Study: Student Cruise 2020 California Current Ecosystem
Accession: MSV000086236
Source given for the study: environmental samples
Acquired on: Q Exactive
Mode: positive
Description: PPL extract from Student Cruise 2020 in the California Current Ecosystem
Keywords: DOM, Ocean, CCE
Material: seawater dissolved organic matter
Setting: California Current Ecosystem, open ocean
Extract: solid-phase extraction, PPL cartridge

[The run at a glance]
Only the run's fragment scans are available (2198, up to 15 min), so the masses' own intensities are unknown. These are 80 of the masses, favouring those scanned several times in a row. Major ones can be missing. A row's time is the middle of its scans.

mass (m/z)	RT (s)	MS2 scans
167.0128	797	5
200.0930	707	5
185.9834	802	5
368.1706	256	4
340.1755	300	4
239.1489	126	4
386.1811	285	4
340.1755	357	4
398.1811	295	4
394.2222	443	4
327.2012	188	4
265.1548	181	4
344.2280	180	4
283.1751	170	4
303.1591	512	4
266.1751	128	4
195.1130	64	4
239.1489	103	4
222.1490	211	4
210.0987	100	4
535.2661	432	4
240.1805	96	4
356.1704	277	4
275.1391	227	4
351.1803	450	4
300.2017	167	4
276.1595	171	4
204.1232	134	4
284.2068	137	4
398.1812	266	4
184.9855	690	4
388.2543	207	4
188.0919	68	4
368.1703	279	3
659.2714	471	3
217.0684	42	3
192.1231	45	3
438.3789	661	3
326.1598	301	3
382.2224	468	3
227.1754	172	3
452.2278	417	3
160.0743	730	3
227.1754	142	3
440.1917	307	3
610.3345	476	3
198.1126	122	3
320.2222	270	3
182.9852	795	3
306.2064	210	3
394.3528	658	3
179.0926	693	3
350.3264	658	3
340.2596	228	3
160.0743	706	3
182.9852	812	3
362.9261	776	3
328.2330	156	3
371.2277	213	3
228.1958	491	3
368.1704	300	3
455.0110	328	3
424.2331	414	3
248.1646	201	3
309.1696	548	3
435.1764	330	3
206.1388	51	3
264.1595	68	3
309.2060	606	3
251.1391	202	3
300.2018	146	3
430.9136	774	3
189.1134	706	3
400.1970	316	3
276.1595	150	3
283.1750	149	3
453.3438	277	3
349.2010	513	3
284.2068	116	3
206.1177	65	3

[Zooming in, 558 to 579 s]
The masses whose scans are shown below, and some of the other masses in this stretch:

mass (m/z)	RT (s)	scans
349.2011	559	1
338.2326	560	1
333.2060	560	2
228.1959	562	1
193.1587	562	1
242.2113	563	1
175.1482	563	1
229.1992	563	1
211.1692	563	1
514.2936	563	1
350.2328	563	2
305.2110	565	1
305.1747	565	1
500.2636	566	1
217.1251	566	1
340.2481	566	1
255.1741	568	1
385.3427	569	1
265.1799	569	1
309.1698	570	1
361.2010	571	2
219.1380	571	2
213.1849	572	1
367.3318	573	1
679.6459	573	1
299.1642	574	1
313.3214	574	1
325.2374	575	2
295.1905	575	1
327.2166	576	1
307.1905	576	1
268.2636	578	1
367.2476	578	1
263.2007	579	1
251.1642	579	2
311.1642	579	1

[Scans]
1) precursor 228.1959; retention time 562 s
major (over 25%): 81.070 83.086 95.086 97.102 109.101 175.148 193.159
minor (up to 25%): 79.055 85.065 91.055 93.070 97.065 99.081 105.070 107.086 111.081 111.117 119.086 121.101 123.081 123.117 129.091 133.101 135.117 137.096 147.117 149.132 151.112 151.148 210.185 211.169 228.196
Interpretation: The ion is C13H26NO2+. (p = 1.00). Class: Fatty Acyls.
Annotated peaks: 228.196: precursor; 211.169: C13H23O2+ (NH3 lost); 193.159: C13H21O+ (H2O + NH3 lost); 175.148: C13H19+ (2 H2O + NH3 lost); 151.148: C11H19+ (C2H7NO2 lost); 149.132: C11H17+; 147.117: C11H15+; 135.117: C10H15+; 123.117: C9H15+; 123.081: C8H11O+; 119.086: C9H11+; 111.117: C8H15+; 111.081: C7H11O+; 109.101: C8H13+; 107.086: C8H11+; 105.070: C8H9+; 97.102: C7H13+; 97.065: C6H9O+; 95.086: C7H11+; 93.070: C7H9+; 91.055: C7H7+; 85.065: C5H9O+; 83.086: C6H11+; 81.070: C6H9+; 79.055: C6H7+

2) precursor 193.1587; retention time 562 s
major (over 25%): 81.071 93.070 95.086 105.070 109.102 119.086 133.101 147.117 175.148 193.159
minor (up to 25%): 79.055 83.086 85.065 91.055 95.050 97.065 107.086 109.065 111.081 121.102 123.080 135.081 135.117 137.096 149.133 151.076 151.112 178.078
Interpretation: The ion is C13H21O+. May be an in-source fragment. (p = 1.00).
Annotated peaks: 193.159: precursor; 175.148: C13H19+ (H2O lost); 151.112: C10H15O+ (C3H6 lost); 149.133: C11H17+ (C2H4O lost); 147.117: C11H15+ (C2H6O lost); 137.096: C9H13O+ (C4H8 lost); 135.117: C10H15+ (C3H6O lost); 123.080: C8H11O+ (C5H10 lost); 119.086: C9H11+ (C4H10O lost); 111.081: C7H11O+ (C6H10 lost); 109.102: C8H13+ (C5H8O lost); 109.065: C7H9O+ (C6H12 lost); 107.086: C8H11+ (C5H10O lost); 105.070: C8H9+ (C5H12O lost); 97.065: C6H9O+ (C7H12 lost); 95.086: C7H11+ (C6H10O lost); 95.050: C6H7O+ (C7H14 lost); 93.070: C7H9+; 91.055: C7H7+; 85.065: C5H9O+; 83.086: C6H11+; 81.071: C6H9+; 79.055: C6H7+

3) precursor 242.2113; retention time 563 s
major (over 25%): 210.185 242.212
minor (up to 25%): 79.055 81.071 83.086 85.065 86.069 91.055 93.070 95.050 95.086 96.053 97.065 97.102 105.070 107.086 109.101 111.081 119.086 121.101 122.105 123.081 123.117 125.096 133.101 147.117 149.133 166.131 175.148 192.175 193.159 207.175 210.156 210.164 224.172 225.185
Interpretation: The ion is C14H28NO2+. (p = 1.00).
Annotated peaks: 242.212: precursor; 225.185: C14H25O2+ (NH3 lost); 210.185: C13H24NO+ (CH4O lost); 207.175: C14H23O+ (H2O + NH3 lost); 193.159: C13H21O+; 192.175: C13H22N+; 175.148: C13H19+; 149.133: C11H17+; 147.117: C11H15+; 125.096: C8H13O+; 123.117: C9H15+; 123.081: C8H11O+; 119.086: C9H11+; 111.081: C7H11O+; 109.101: C8H13+; 107.086: C8H11+; 105.070: C8H9+; 97.102: C7H13+; 97.065: C6H9O+; 95.086: C7H11+; 95.050: C6H7O+; 93.070: C7H9+; 91.055: C7H7+; 85.065: C5H9O+; 83.086: C6H11+; 81.071: C6H9+; 79.055: C6H7+

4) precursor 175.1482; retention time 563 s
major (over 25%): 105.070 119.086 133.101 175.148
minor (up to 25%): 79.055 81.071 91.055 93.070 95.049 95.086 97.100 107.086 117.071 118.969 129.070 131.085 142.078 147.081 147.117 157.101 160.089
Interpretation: The ion is C13H19+. (p = 1.00).
Ranked candidates for C13H20O [M+H-H2O]+: 2,5,5-trimethyl-1,3,6,7-tetrahydronaphthalen-2-ol, CC1(O)CC=C2C(=CCCC2(C)C)C1, p=0.12; CC1=CC2=CC(O)CC(C)(C)C2CC1 (in silico), p=0.03; none of these, p=0.85
Annotated peaks: 175.148: precursor; 147.117: C11H15+ (C2H4 lost); 131.085: C10H11+ (C3H8 lost); 119.086: C9H11+ (C4H8 lost); 117.071: C9H9+ (C4H10 lost); 107.086: C8H11+ (C5H8 lost); 105.070: C8H9+ (C5H10 lost); 95.086: C7H11+ (C6H8 lost); 93.070: C7H9+ (C6H10 lost); 91.055: C7H7+ (C6H12 lost); 81.071: C6H9+ (C7H10 lost); 79.055: C6H7+ (C7H12 lost)

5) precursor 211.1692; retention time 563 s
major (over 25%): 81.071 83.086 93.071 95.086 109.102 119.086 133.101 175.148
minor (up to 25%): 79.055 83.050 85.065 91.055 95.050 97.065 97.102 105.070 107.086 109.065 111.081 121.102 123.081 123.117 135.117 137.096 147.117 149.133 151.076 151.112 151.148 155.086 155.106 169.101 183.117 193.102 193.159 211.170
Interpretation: Level 3: related to the [M+H-H2O]+ ion of 3-hydroxylauric acid, CCCCCCCCCC(O)CC(=O)O, with +C (+12.0000 Da). Ion formula C13H23O2+. The link is tentative.
Annotated peaks: 211.170: precursor; 193.159: C13H21O+ (H2O lost); 175.148: C13H19+ (2 H2O lost); 155.106: C9H15O2+ (C4H8 lost); 151.148: C11H19+ (C2H4O2 lost); 151.112: C10H15O+ (C3H8O lost); 149.133: C11H17+ (C2H6O2 lost); 147.117: C11H15+; 137.096: C9H13O+ (C4H10O lost); 135.117: C10H15+ (C3H8O2 lost); 123.117: C9H15+ (C4H8O2 lost); 123.081: C8H11O+ (C5H12O lost); 111.081: C7H11O+; 109.102: C8H13+; 109.065: C7H9O+; 107.086: C8H11+; 105.070: C8H9+; 97.102: C7H13+; 97.065: C6H9O+; 95.086: C7H11+; 95.050: C6H7O+; 93.071: C7H9+; 91.055: C7H7+; 85.065: C5H9O+; 83.086: C6H11+; 83.050: C5H7O+; 81.071: C6H9+; 79.055: C6H7+

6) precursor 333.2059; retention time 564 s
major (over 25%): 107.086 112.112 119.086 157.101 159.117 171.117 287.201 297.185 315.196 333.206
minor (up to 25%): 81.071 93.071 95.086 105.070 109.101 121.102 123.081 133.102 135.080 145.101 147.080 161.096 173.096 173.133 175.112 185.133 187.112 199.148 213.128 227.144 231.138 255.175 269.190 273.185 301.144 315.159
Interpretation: The ion is C20H29O4+. (p = 1.00).
Annotated peaks: 333.206: precursor; 315.196: C20H27O3+ (H2O lost); 297.185: C20H25O2+ (2 H2O lost); 287.201: C19H27O2+ (CH2O2 lost); 269.190: C19H25O+ (CH2O2 + H2O lost); 255.175: C18H23O+ (C2H6O3 lost); 231.138: C15H19O2+; 227.144: C16H19O+; 213.128: C15H17O+; 199.148: C15H19+; 187.112: C13H15O+; 185.133: C14H17+; 175.112: C12H15O+; 173.133: C13H17+; 173.096: C12H13O+; 171.117: C13H15+; 161.096: C11H13O+; 159.117: C12H15+; 157.101: C12H13+; 147.080: C10H11O+; 135.080: C9H11O+; 123.081: C8H11O+; 119.086: C9H11+; 109.101: C8H13+; 107.086: C8H11+; 105.070: C8H9+; 95.086: C7H11+; 93.071: C7H9+; 81.071: C6H9+

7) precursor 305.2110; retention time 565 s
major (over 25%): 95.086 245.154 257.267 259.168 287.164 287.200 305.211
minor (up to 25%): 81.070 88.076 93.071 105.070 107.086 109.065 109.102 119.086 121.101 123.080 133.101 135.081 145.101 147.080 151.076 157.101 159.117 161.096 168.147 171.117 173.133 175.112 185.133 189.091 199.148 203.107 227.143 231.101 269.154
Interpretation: The ion is C19H29O3+. (p = 1.00).
Annotated peaks: 305.211: precursor; 245.154: C16H21O2+ (C3H8O lost); 227.143: C16H19O+; 203.107: C13H15O2+; 199.148: C15H19+; 189.091: C12H13O2+; 185.133: C14H17+; 175.112: C12H15O+; 173.133: C13H17+; 171.117: C13H15+; 161.096: C11H13O+; 159.117: C12H15+; 157.101: C12H13+; 151.076: C9H11O2+; 147.080: C10H11O+; 135.081: C9H11O+; 123.080: C8H11O+; 119.086: C9H11+; 109.102: C8H13+; 109.065: C7H9O+; 107.086: C8H11+; 105.070: C8H9+; 95.086: C7H11+; 93.071: C7H9+; 81.070: C6H9+

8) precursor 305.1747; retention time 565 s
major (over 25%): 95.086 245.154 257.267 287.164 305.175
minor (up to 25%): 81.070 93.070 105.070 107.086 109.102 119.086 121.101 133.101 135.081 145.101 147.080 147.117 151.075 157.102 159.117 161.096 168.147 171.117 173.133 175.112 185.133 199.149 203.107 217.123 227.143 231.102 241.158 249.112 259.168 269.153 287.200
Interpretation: The ion is C18H25O4+. (p = 1.00).
Annotated peaks: 305.175: precursor; 287.164: C18H23O3+ (H2O lost); 249.112: C14H17O4+ (C4H8 lost); 245.154: C16H21O2+ (C2H4O2 lost); 231.102: C14H15O3+ (C4H10O lost); 227.143: C16H19O+ (C2H6O3 lost); 217.123: C14H17O2+ (C4H8O2 lost); 203.107: C13H15O2+; 199.149: C15H19+; 185.133: C14H17+; 175.112: C12H15O+; 173.133: C13H17+; 171.117: C13H15+; 161.096: C11H13O+; 159.117: C12H15+; 157.102: C12H13+; 151.075: C9H11O2+; 147.117: C11H15+; 147.080: C10H11O+; 135.081: C9H11O+; 119.086: C9H11+; 109.102: C8H13+; 107.086: C8H11+; 105.070: C8H9+; 95.086: C7H11+; 93.070: C7H9+; 81.070: C6H9+

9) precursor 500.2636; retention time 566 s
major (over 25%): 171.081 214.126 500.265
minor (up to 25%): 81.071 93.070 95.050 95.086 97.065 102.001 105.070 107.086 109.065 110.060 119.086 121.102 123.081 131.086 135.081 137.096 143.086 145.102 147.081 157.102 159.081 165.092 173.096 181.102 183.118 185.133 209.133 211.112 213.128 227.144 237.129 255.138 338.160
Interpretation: The ion is C28H38NO7+. (p = 0.97).
Annotated peaks: 500.265: precursor; 338.160: C17H24NO6+; 255.138: C17H19O2+; 237.129: C17H17O+; 227.144: C16H19O+; 213.128: C15H17O+; 211.112: C15H15O+; 209.133: C16H17+; 185.133: C14H17+; 183.118: C14H15+; 181.102: C14H13+; 173.096: C12H13O+; 171.081: C12H11O+; 165.092: C10H13O2+; 159.081: C11H11O+; 157.102: C12H13+; 147.081: C10H11O+; 143.086: C11H11+; 137.096: C9H13O+; 135.081: C9H11O+; 131.086: C10H11+; 123.081: C8H11O+; 119.086: C9H11+; 109.065: C7H9O+; 107.086: C8H11+; 105.070: C8H9+; 97.065: C6H9O+; 95.086: C7H11+; 95.050: C6H7O+; 93.070: C7H9+; 81.071: C6H9+

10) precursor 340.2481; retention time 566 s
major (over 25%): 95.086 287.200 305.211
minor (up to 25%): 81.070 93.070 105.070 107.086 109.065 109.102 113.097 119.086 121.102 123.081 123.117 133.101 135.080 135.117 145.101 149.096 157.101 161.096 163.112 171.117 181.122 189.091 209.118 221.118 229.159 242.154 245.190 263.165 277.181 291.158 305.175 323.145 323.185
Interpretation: C19H34NO4+; most likely C19H30O4 as [M+NH4]+. No structure assigned. (p = 0.97).
Annotated peaks: 277.181: C17H25O3+; 263.165: C16H23O3+; 245.190: C17H25O+; 229.159: C16H21O+; 209.118: C12H17O3+; 181.122: C11H17O2+; 171.117: C13H15+; 163.112: C11H15O+; 161.096: C11H13O+; 157.101: C12H13+; 149.096: C10H13O+; 135.117: C10H15+; 135.080: C9H11O+; 123.117: C9H15+; 123.081: C8H11O+; 119.086: C9H11+; 113.097: C7H13O+; 109.102: C8H13+; 109.065: C7H9O+; 107.086: C8H11+; 105.070: C8H9+; 95.086: C7H11+; 93.070: C7H9+; 81.070: C6H9+

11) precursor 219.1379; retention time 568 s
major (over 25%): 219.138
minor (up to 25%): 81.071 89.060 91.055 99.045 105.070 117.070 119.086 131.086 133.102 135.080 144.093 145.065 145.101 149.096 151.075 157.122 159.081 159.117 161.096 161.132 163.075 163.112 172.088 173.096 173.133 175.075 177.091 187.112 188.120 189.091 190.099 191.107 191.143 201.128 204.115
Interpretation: The ion is C14H19O2+. (p = 1.00).
Annotated peaks: 219.138: precursor; 204.115: C13H16O2+•; 201.128: C14H17O+ (H2O lost); 191.143: C13H19O+ (CO lost); 191.107: C12H15O2+ (C2H4 lost); 190.099: C12H14O2+•; 189.091: C12H13O2+ (C2H6 lost); 188.120: C13H16O+•; 187.112: C13H15O+ (CH4O lost); 177.091: C11H13O2+ (C3H6 lost); 175.075: C11H11O2+ (C3H8 lost); 173.133: C13H17+ (CH2O2 lost); 173.096: C12H13O+ (C2H6O lost); 172.088: C12H12O+•; 163.112: C11H15O+ (C3H4O lost); 163.075: C10H11O2+ (C4H8 lost); 161.132: C12H17+ (C2H2O2 lost); 161.096: C11H13O+ (C3H6O lost); 159.117: C12H15+ (C2H4O2 lost); 159.081: C11H11O+ (C3H8O lost); 151.075: C9H11O2+ (C5H8 lost); 149.096: C10H13O+ (C4H6O lost); 145.065: C10H9O+ (C4H10O lost); 144.093: C11H12+•; 135.080: C9H11O+ (C5H8O lost); 131.086: C10H11+ (C4H8O2 lost); 119.086: C9H11+; 117.070: C9H9+; 105.070: C8H9+; 99.045: C5H7O2+; 91.055: C7H7+; 81.071: C6H9+

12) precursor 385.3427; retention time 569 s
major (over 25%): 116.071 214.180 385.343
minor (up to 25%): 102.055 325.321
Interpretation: C22H45N2O3+; most likely C22H44N2O3 as [M+H]+. No structure assigned. (p = 0.99). Class: Organonitrogen compounds.
Annotated peaks: 385.343: precursor; 214.180: C12H24NO2+; 116.071: C5H10NO2+

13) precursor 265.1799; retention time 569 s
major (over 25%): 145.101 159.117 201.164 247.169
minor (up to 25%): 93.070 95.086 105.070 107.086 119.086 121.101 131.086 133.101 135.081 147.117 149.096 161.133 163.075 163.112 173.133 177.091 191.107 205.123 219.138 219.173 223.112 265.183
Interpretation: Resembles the [M+H]+ spectrum of parthenolide (C=C1C(=O)OC2C1CCC(C)=CCCC1(C)OC21, m/z 249.1485); the precursor differs by +CH4. So [M+H]+ of C16H24O3. The scaffold is a hypothesis.
Annotated peaks: 265.183: precursor; 247.169: C16H23O2+ (H2O lost); 219.138: C14H19O2+ (C2H6O lost); 205.123: C13H17O2+ (C3H8O lost); 201.164: C15H21+ (CH2O2 + H2O lost); 191.107: C12H15O2+ (C4H10O lost); 173.133: C13H17+ (C3H8O3 lost); 163.112: C11H15O+; 161.133: C12H17+; 159.117: C12H15+; 149.096: C10H13O+; 147.117: C11H15+; 131.086: C10H11+; 119.086: C9H11+; 107.086: C8H11+; 105.070: C8H9+; 95.086: C7H11+; 93.070: C7H9+

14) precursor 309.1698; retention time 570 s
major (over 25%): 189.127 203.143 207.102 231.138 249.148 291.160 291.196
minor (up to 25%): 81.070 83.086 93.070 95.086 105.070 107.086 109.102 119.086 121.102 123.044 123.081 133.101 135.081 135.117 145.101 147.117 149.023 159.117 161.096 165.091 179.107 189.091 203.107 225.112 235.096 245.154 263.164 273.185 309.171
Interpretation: The ion is C17H25O5+. (p = 1.00).
Annotated peaks: 309.171: precursor; 291.160: C17H23O4+ (H2O lost); 263.164: C16H23O3+ (CH2O2 lost); 245.154: C16H21O2+ (CH2O2 + H2O lost); 231.138: C15H19O2+ (C2H6O3 lost); 225.112: C12H17O4+ (C5H8O lost); 207.102: C12H15O3+; 203.143: C14H19O+; 203.107: C13H15O2+; 189.127: C13H17O+; 189.091: C12H13O2+; 179.107: C11H15O2+; 165.091: C10H13O2+; 161.096: C11H13O+; 159.117: C12H15+; 149.023: C8H5O3+; 147.117: C11H15+; 135.117: C10H15+; 135.081: C9H11O+; 123.081: C8H11O+; 123.044: C7H7O2+; 119.086: C9H11+; 109.102: C8H13+; 107.086: C8H11+; 105.070: C8H9+; 95.086: C7H11+; 93.070: C7H9+; 83.086: C6H11+; 81.070: C6H9+

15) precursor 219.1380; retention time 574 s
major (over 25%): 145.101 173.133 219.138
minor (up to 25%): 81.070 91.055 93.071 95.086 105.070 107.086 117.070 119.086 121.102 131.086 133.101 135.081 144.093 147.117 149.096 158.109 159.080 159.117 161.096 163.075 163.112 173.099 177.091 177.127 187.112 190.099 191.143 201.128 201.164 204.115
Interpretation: The ion is C14H19O2+. (p = 1.00).
Annotated peaks: 219.138: precursor; 201.128: C14H17O+ (H2O lost); 191.143: C13H19O+ (CO lost); 187.112: C13H15O+ (CH4O lost); 177.091: C11H13O2+ (C3H6 lost); 173.133: C13H17+ (CH2O2 lost); 163.075: C10H11O2+ (C4H8 lost); 159.117: C12H15+ (C2H4O2 lost); 159.080: C11H11O+ (C3H8O lost); 149.096: C10H13O+ (C4H6O lost); 147.117: C11H15+ (C3H4O2 lost); 131.086: C10H11+ (C4H8O2 lost); 119.086: C9H11+; 117.070: C9H9+; 107.086: C8H11+; 105.070: C8H9+; 91.055: C7H7+; 81.070: C6H9+

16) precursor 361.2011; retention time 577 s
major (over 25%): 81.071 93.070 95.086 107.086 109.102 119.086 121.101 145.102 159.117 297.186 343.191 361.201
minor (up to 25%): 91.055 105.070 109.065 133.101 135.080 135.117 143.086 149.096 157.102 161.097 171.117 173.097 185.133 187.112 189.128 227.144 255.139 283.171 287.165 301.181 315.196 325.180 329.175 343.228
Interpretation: The ion is C21H29O5+. (p = 1.00).
Annotated peaks: 361.201: precursor; 343.191: C21H27O4+ (H2O lost); 315.196: C20H27O3+ (CH2O2 lost); 301.181: C19H25O3+ (C2H4O2 lost); 297.186: C20H25O2+ (CH2O2 + H2O lost); 287.165: C18H23O3+ (C3H6O2 lost); 283.171: C19H23O2+ (C2H6O3 lost); 255.139: C17H19O2+; 227.144: C16H19O+; 189.128: C13H17O+; 187.112: C13H15O+; 185.133: C14H17+; 173.097: C12H13O+; 171.117: C13H15+; 161.097: C11H13O+; 159.117: C12H15+; 157.102: C12H13+; 149.096: C10H13O+; 143.086: C11H11+; 135.117: C10H15+; 135.080: C9H11O+; 119.086: C9H11+; 109.102: C8H13+; 109.065: C7H9O+; 107.086: C8H11+; 105.070: C8H9+; 95.086: C7H11+; 93.070: C7H9+; 91.055: C7H7+; 81.071: C6H9+

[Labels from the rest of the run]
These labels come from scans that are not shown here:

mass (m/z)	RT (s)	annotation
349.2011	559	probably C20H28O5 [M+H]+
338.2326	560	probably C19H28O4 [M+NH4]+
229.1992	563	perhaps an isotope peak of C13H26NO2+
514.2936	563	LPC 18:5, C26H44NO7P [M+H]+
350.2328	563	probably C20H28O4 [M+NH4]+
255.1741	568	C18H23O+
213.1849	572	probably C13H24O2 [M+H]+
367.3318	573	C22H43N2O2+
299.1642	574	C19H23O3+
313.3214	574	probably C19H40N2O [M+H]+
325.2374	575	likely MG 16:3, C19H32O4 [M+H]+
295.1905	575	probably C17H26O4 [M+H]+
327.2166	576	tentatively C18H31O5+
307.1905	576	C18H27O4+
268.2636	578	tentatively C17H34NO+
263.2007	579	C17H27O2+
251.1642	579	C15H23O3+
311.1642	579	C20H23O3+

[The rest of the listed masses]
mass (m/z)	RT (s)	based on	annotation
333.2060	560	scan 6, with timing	probably [M+H]+ of the molecule that gives 350.2328 (C20H28O4)
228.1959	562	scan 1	C13H26NO2+
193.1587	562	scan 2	C13H21O+
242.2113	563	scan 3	C14H28NO2+
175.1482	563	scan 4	C13H19+
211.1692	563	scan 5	C13H23O2+
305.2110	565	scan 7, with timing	probably [M+H-H2O]+ of the molecule that gives 340.2481 (C19H30O4)
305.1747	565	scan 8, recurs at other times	C18H25O4+ (perhaps background, or a peak's tail)
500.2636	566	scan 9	C28H38NO7+
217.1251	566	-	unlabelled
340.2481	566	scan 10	probably C19H30O4 [M+NH4]+
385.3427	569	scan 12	probably C22H44N2O3 [M+H]+
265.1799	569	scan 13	probably C16H24O3 [M+H]+
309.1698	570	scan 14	C17H25O5+
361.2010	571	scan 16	C21H29O5+
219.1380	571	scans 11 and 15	C14H19O2+
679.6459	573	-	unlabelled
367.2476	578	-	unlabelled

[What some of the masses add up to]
- At 563 s, 2 masses probably come from one molecule, C20H28O4: 350.2328 [M+NH4]+ and 333.2060 [M+H]+.
- At 566 s, 2 masses probably come from one molecule, C19H30O4: 340.2481 [M+NH4]+ and 305.2110 [M+H-H2O]+.